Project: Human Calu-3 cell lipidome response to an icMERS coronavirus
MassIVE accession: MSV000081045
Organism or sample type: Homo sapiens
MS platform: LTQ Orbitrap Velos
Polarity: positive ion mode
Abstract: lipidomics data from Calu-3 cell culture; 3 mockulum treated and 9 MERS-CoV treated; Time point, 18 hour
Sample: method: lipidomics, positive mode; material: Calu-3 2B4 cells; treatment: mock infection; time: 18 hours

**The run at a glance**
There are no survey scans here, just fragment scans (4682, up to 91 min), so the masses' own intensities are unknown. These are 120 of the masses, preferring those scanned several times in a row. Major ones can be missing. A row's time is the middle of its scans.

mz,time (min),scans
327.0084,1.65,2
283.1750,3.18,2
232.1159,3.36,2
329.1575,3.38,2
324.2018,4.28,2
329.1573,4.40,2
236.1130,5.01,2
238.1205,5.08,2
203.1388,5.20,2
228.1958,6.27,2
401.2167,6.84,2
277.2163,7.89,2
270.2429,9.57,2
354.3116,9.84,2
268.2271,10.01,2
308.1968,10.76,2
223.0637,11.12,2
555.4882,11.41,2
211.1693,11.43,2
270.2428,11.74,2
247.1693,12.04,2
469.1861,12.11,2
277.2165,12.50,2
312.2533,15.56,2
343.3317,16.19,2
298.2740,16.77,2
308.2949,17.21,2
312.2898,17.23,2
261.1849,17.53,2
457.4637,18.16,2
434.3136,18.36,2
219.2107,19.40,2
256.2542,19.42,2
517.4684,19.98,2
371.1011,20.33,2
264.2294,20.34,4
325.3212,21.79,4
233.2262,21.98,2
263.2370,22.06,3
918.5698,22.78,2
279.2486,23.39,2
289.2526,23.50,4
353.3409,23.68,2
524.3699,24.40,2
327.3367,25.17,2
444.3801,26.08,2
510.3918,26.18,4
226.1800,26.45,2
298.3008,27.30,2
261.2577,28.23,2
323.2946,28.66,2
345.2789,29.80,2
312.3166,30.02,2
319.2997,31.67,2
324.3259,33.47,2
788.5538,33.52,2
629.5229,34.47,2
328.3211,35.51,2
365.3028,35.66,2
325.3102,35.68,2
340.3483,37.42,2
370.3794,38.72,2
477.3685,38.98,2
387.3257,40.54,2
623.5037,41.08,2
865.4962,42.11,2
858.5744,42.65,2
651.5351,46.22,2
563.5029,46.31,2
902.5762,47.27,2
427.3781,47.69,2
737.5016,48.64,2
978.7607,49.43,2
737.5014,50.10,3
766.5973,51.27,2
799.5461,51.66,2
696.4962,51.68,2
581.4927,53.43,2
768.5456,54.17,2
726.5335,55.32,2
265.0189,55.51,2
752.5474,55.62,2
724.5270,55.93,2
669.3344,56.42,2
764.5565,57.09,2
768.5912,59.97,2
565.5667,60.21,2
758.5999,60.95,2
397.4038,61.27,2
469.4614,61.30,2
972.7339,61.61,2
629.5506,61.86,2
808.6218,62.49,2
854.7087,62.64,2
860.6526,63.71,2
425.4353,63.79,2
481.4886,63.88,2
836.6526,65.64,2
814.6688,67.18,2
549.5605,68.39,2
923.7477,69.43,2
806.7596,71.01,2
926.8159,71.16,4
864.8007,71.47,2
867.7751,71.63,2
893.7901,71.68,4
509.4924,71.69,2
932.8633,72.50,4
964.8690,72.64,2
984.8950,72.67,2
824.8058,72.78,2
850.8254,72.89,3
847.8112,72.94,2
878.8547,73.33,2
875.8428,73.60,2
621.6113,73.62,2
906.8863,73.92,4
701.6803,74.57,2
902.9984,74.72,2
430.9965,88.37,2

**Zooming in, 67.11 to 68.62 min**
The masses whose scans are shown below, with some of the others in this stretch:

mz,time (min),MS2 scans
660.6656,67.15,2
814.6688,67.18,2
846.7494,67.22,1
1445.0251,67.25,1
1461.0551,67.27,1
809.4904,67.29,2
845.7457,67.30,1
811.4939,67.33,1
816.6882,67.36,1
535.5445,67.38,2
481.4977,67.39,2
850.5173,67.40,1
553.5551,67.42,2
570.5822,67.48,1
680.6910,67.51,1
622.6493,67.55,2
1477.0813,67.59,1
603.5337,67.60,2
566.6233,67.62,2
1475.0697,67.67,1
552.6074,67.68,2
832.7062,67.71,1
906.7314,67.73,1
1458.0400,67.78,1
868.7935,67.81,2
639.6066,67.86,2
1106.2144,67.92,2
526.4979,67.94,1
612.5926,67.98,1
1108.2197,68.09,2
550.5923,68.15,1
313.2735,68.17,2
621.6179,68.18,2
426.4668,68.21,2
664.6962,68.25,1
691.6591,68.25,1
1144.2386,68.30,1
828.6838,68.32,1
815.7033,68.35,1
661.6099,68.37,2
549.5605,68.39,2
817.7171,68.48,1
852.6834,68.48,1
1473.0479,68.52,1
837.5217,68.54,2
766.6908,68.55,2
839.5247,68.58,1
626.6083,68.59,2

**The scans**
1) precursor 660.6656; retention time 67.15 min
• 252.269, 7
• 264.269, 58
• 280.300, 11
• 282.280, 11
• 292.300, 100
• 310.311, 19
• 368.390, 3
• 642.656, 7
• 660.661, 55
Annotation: Level 3: Cer 44:1;O2 | C44H87NO3 | [M+H-H2O]+. Only the total of carbons and double bonds is known.
Assigned peaks: 252.269: C17H34N+; 264.269: C18H34N+; 280.300: C19H38N+; 282.280: C18H36NO+; 292.300: C20H38N+; 310.311: C20H40NO+; 642.656: C44H84NO+ (H2O lost); 660.661: C44H86NO2+ (precursor)

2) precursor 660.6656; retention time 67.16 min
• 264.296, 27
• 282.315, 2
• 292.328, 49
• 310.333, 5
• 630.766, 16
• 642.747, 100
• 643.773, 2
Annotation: Ion formula C44H86NO2+; adduct and structure open. This scan alone may not settle the call. Much of the strong signal is not assigned to this ion.

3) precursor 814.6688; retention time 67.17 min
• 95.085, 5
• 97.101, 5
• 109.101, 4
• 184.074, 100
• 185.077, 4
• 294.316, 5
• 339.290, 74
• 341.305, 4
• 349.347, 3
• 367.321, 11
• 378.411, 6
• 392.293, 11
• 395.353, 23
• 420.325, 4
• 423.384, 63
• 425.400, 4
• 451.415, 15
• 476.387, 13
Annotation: Ion formula C47H93NO7P+; adduct and structure open. Estimated probability 0.97.
Assigned peaks: 95.085: C7H11+; 97.101: C7H13+; 109.101: C8H13+; 184.074: C5H15NO4P+; 294.316: C20H40N+; 339.290: C21H39O3+; 341.305: C21H41O3+; 367.321: C23H43O3+; 378.411: C26H52N+; 392.293: C20H43NO4P+; 395.353: C25H47O3+; 423.384: C27H51O3+; 451.415: C29H55O3+; 476.387: C26H55NO4P+

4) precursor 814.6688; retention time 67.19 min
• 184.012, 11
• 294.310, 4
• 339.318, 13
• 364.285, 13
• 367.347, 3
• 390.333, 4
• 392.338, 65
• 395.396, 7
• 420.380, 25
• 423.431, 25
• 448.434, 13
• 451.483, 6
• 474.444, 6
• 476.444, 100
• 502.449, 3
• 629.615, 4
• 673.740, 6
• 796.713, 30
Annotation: Ion formula C47H93NO7P+; adduct and structure open. This scan alone may not settle the call.

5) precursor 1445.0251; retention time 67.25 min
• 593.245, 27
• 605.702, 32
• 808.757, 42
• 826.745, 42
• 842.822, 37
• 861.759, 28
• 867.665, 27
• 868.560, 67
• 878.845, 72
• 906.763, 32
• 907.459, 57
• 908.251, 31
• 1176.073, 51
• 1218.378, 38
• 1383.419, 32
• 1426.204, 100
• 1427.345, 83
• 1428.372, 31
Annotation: Ion formula probably C77H149NNaO17P2+. Another ion of the same compound would help confirm this. Much of the strong signal is not assigned to this ion.

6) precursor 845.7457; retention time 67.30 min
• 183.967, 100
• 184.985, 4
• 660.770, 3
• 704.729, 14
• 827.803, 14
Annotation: Ion formula probably C49H102N2O6P+. This scan alone may not settle the call.

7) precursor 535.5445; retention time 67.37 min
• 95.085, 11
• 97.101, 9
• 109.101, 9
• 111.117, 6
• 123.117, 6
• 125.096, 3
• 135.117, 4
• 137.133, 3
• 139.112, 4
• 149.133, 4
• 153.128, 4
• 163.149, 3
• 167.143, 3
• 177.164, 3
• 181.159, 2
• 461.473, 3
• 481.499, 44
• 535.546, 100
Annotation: Likely inorganic or metal-containing ion. This scan alone may not settle the call. Estimated probability 0.78.

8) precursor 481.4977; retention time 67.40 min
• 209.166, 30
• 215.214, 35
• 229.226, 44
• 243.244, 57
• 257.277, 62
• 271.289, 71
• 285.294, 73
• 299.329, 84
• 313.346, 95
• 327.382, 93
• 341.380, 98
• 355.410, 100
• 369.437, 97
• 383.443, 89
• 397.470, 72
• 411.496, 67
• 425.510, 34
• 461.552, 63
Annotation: Ion formula probably C32H65O2+. This scan alone may not settle the call. Much of the strong signal is not assigned to this ion.

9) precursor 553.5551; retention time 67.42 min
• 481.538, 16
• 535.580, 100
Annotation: Likely inorganic or metal-containing ion. Estimated probability 0.80.

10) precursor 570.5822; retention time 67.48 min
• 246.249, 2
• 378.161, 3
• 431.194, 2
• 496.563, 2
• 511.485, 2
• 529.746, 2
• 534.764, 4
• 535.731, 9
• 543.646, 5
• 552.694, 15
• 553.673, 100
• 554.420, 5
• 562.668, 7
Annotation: Ion formula probably C36H76NO3+. This scan alone may not settle the call. Much of the strong signal is not assigned to this ion.

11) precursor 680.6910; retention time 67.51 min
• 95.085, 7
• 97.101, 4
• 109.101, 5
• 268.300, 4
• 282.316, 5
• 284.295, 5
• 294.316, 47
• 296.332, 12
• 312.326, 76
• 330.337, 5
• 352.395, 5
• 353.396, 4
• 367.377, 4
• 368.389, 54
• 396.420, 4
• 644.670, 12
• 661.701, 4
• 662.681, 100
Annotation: Cer 44:0;O2, C44H89NO3, [M+H]+ (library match).
Assigned peaks: 109.101: C8H13+; 268.300: C18H38N+; 282.316: C19H40N+; 284.295: C18H38NO+; 294.316: C20H40N+; 312.326: C20H42NO+; 330.337: C20H44NO2+; 368.389: C24H50NO+; 644.670: C44H86NO+ (2 H2O lost); 662.681: C44H88NO2+ (H2O lost)

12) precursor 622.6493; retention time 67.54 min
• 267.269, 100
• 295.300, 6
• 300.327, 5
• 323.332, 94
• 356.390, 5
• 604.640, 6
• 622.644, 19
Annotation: Ion formula probably C41H84NO2+. Estimated probability 0.86.
Assigned peaks: 267.269: C18H35O+; 295.300: C20H39O+; 300.327: C19H42NO+; 323.332: C22H43O+; 356.390: C23H50NO+; 604.640: C41H82NO+ (H2O lost); 622.644: C41H84NO2+ (precursor)

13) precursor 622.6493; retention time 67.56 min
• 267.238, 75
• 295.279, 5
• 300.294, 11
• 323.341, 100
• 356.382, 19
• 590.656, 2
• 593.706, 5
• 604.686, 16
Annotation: Ion formula probably C41H84NO2+. This scan alone may not settle the call. Much of the strong signal is not assigned to this ion.

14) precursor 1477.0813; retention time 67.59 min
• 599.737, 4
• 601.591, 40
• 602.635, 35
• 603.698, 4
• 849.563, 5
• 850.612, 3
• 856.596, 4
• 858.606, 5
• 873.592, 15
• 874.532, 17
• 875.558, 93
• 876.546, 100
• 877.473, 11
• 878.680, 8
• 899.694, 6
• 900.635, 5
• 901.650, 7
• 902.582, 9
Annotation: Ion formula probably C81H154NO17P2+. What was isolated is the M+2 isotope of that ion.

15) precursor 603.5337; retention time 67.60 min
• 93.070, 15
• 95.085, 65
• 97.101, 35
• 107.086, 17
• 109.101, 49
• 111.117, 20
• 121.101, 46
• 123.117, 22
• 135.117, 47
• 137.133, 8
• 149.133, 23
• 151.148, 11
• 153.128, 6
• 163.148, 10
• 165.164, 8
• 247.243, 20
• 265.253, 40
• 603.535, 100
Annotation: Likely formula C39H72O5 ([M+H-H2O]+, ion C39H71O4+). Estimated probability 0.96.
Assigned peaks: 93.070: C7H9+; 95.085: C7H11+; 97.101: C7H13+; 107.086: C8H11+; 109.101: C8H13+; 111.117: C8H15+; 121.101: C9H13+; 123.117: C9H15+; 135.117: C10H15+; 137.133: C10H17+; 149.133: C11H17+; 151.148: C11H19+; 153.128: C10H17O+; 163.148: C12H19+; 165.164: C12H21+; 247.243: C18H31+; 265.253: C18H33O+; 603.535: C39H71O4+ (precursor)

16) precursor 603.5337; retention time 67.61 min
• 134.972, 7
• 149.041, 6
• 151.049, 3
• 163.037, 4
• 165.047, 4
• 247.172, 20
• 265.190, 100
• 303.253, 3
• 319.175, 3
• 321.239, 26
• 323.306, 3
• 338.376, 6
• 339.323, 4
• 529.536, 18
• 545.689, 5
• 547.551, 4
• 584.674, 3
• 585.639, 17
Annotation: Ion formula C39H71O4+; adduct and structure open. This scan alone may not settle the call.

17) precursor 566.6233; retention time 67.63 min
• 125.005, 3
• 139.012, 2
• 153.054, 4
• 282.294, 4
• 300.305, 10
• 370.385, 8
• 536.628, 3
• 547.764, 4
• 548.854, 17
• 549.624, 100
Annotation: Ion formula probably C38H80NO+. This scan alone may not settle the call.

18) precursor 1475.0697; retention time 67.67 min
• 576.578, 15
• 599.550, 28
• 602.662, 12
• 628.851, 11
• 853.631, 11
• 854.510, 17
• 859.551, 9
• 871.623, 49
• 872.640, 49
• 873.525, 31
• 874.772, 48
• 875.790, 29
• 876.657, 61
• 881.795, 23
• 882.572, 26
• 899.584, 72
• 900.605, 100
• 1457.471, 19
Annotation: Ion formula probably C81H154NO17P2+. Much of the strong signal is not assigned to this ion.

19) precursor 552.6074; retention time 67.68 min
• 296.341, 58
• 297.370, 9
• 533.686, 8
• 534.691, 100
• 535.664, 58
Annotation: Likely inorganic or metal-containing ion. Estimated probability 0.80.

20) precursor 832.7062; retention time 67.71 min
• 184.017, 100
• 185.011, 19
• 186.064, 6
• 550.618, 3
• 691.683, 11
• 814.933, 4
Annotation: Ion formula probably C48H97NO7P+. What was isolated is the M+2 isotope of that ion.

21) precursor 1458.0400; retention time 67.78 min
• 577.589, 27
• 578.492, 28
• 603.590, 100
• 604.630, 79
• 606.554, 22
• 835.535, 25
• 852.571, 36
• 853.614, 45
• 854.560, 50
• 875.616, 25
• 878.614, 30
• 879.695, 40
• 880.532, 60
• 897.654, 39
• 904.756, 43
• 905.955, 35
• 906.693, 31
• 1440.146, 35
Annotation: Ion formula probably C81H151O17P2+. Another ion of the same compound would help confirm this. Much of the strong signal is not assigned to this ion.

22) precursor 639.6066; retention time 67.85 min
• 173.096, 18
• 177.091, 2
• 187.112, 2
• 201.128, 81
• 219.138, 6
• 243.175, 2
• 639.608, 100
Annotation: C44H79O2+ fits the precursor's mass; [M+H]+ of C44H78O2. Structure not assigned.
Assigned peaks: 173.096: C12H13O+; 201.128: C14H17O+; 219.138: C14H19O2+; 639.608: C44H79O2+ (precursor)

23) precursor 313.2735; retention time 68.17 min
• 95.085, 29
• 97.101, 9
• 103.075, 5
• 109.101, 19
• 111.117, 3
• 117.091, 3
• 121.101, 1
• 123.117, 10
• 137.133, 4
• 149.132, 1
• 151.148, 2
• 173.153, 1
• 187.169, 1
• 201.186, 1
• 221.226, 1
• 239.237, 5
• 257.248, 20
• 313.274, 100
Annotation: Ion formula C19H37O3+; adduct and structure open. Estimated probability 1.00.
Assigned peaks: 95.085: C7H11+; 97.101: C7H13+; 103.075: C5H11O2+; 109.101: C8H13+; 111.117: C8H15+; 117.091: C6H13O2+; 123.117: C9H15+; 137.133: C10H17+; 151.148: C11H19+; 173.153: C10H21O2+; 221.226: C16H29+ (C3H8O3 lost); 239.237: C16H31O+ (C3H6O2 lost); 257.248: C16H33O2+ (C3H4O lost); 313.274: C19H37O3+ (precursor)

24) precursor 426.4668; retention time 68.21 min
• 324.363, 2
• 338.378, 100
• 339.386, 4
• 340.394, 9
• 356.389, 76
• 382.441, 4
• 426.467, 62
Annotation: Ion formula C28H60NO+; adduct and structure open. Estimated probability 0.98.
Assigned peaks: 338.378: C23H48N+ (C5H12O lost); 340.394: C23H50N+ (C5H10O lost); 356.389: C23H50NO+ (C5H10 lost); 426.467: C28H60NO+ (precursor)

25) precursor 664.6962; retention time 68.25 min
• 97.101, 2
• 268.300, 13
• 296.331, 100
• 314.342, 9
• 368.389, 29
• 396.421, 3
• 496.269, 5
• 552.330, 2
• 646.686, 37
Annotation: Level 3: related to Cer 44:0;O2, with -O (-15.9949 Da). 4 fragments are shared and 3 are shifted. That gives C44H89NO2 ([M+H]+). The scaffold is a hypothesis.
Assigned peaks: 268.300: C18H38N+; 296.331: C20H42N+; 314.342: C20H44NO+; 368.389: C24H50NO+; 646.686: C44H88NO+ (H2O lost)

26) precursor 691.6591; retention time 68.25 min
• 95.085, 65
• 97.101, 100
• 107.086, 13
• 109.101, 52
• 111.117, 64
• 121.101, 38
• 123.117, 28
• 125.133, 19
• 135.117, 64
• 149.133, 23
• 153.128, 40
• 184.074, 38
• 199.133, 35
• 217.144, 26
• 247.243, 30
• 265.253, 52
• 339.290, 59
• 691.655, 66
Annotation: Tentative formulas, best first: C45H87O4+, score 0.87. If right, neutral C45H86O4, [M+H]+. Under C45H87O4+: fragments: 339.290 C21H39O3+, 265.253 C18H33O+, 247.243 C18H31+, 217.144 C11H21O4+, 199.133 C11H19O3+, 153.128 C10H17O+, 149.133 C11H17+, 135.117 C10H15+, 125.133 C9H17+, 123.117 C9H15+, 121.101 C9H13+, 111.117 C8H15+, 109.101 C8H13+, 107.086 C8H11+, 97.101 C7H13+, 95.085 C7H11+.

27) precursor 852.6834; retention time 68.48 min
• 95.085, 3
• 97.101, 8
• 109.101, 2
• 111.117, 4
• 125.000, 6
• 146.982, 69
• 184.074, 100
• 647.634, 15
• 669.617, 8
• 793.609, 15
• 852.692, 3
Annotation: Ion formula probably C48H96NNaO7P+. Another ion of the same compound would help confirm this. Estimated probability 0.57.
Assigned peaks: 97.101: C7H13+; 111.117: C8H15+; 146.982: C2H5NaO4P+; 793.609: C45H87NaO7P+ (C3H9N lost); 852.692: C48H96NNaO7P+ (precursor)

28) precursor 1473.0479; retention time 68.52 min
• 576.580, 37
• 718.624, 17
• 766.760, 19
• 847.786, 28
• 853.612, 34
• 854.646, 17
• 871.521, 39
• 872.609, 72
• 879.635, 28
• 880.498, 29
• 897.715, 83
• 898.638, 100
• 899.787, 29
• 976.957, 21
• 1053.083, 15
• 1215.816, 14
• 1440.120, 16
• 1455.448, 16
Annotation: Ion formula probably C81H152NO17P2+. This scan alone may not settle the call. Much of the strong signal is not assigned to this ion.

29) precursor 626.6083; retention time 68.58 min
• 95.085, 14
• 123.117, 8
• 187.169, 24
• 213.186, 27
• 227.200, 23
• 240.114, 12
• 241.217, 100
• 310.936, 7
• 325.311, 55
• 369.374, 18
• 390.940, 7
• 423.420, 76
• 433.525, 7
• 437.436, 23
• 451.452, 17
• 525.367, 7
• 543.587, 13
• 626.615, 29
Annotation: Likely formula C39H76O4 ([M+NH4]+, ion C39H80NO4+). Estimated probability 0.98.
Assigned peaks: 95.085: C7H11+; 123.117: C9H15+; 187.169: C11H23O2+; 213.186: C13H25O2+; 227.200: C14H27O2+; 241.217: C15H29O2+; 325.311: C21H41O2+; 369.374: C24H49O2+; 423.420: C28H55O2+; 437.436: C29H57O2+; 451.452: C30H59O2+; 626.615: C39H80NO4+ (precursor)
Possible structures for C39H76O4 [M+NH4]+ (probability): 8-tetracosanoyloxypentadecanoic acid, CCCCCCCCCCCCCCCCCCCCCCCC(=O)OC(CCCCCCC)CCCCCCC(=O)O 0.07; CCCCCCCCCCCCCCCCCCCC(CCCCCCCC(=O)O)OC(=O)CCCCCCCCCC (in silico) 0.06; 2-octadecanoyloxypropyl octadecanoate, CCCCCCCCCCCCCCCCCC(=O)OCC(C)OC(=O)CCCCCCCCCCCCCCCCC 0.05; 7-tetracosanoyloxypentadecanoic acid, CCCCCCCCCCCCCCCCCCCCCCCC(=O)OC(CCCCCCCC)CCCCCC(=O)O 0.04; 9-tetracosanoyloxypentadecanoic acid, CCCCCCCCCCCCCCCCCCCCCCCC(=O)OC(CCCCCC)CCCCCCCC(=O)O 0.04; other 0.74

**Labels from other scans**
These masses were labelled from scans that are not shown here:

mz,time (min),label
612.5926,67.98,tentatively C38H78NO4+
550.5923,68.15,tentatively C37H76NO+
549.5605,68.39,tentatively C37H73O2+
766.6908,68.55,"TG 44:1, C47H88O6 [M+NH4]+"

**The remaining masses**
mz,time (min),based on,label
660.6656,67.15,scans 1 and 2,"Cer 44:1;O2, C44H87NO3 [M+H-H2O]+"
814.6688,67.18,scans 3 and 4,C47H93NO7P+
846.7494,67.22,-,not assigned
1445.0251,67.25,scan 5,tentatively C77H149NNaO17P2+ (the spectrum may be mixed)
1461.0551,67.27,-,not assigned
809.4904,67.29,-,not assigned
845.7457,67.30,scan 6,tentatively C49H102N2O6P+
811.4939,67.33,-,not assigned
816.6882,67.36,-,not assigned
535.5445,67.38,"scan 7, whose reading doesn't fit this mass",not assigned
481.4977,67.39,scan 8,tentatively C32H65O2+ (the spectrum may be mixed)
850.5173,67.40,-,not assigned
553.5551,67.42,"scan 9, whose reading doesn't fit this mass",not assigned
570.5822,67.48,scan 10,tentatively C36H76NO3+ (the spectrum may be mixed)
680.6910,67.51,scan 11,"putatively Cer 44:0;O2, C44H89NO3 [M+H]+"
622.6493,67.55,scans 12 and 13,tentatively C41H84NO2+
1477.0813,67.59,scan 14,perhaps an isotope peak of C81H154NO17P2+
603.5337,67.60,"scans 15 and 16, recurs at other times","probably C39H72O5 [M+H-H2O]+ (perhaps background, or a peak's tail)"
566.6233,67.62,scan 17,tentatively C38H80NO+
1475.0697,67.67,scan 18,tentatively C81H154NO17P2+ (the spectrum may be mixed)
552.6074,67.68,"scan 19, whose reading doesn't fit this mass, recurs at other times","not assigned (perhaps background, or a peak's tail)"
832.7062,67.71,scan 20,perhaps an isotope peak of C48H97NO7P+
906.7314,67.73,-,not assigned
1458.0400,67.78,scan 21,tentatively C81H151O17P2+ (the spectrum may be mixed)
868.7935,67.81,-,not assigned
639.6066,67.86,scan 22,probably C44H78O2 [M+H]+
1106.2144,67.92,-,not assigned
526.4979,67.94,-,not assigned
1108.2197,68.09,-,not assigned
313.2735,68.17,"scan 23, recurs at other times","C19H37O3+ (perhaps background, or a peak's tail)"
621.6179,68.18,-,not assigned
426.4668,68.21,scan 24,C28H60NO+
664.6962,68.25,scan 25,probably C44H89NO2 [M+H]+
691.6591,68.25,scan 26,not assigned
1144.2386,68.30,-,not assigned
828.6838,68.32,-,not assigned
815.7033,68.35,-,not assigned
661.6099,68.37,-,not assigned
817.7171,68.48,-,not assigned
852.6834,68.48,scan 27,tentatively C48H96NNaO7P+
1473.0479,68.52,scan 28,tentatively C81H152NO17P2+ (the spectrum may be mixed)
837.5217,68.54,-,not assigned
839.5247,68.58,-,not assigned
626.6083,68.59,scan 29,probably C39H76O4 [M+NH4]+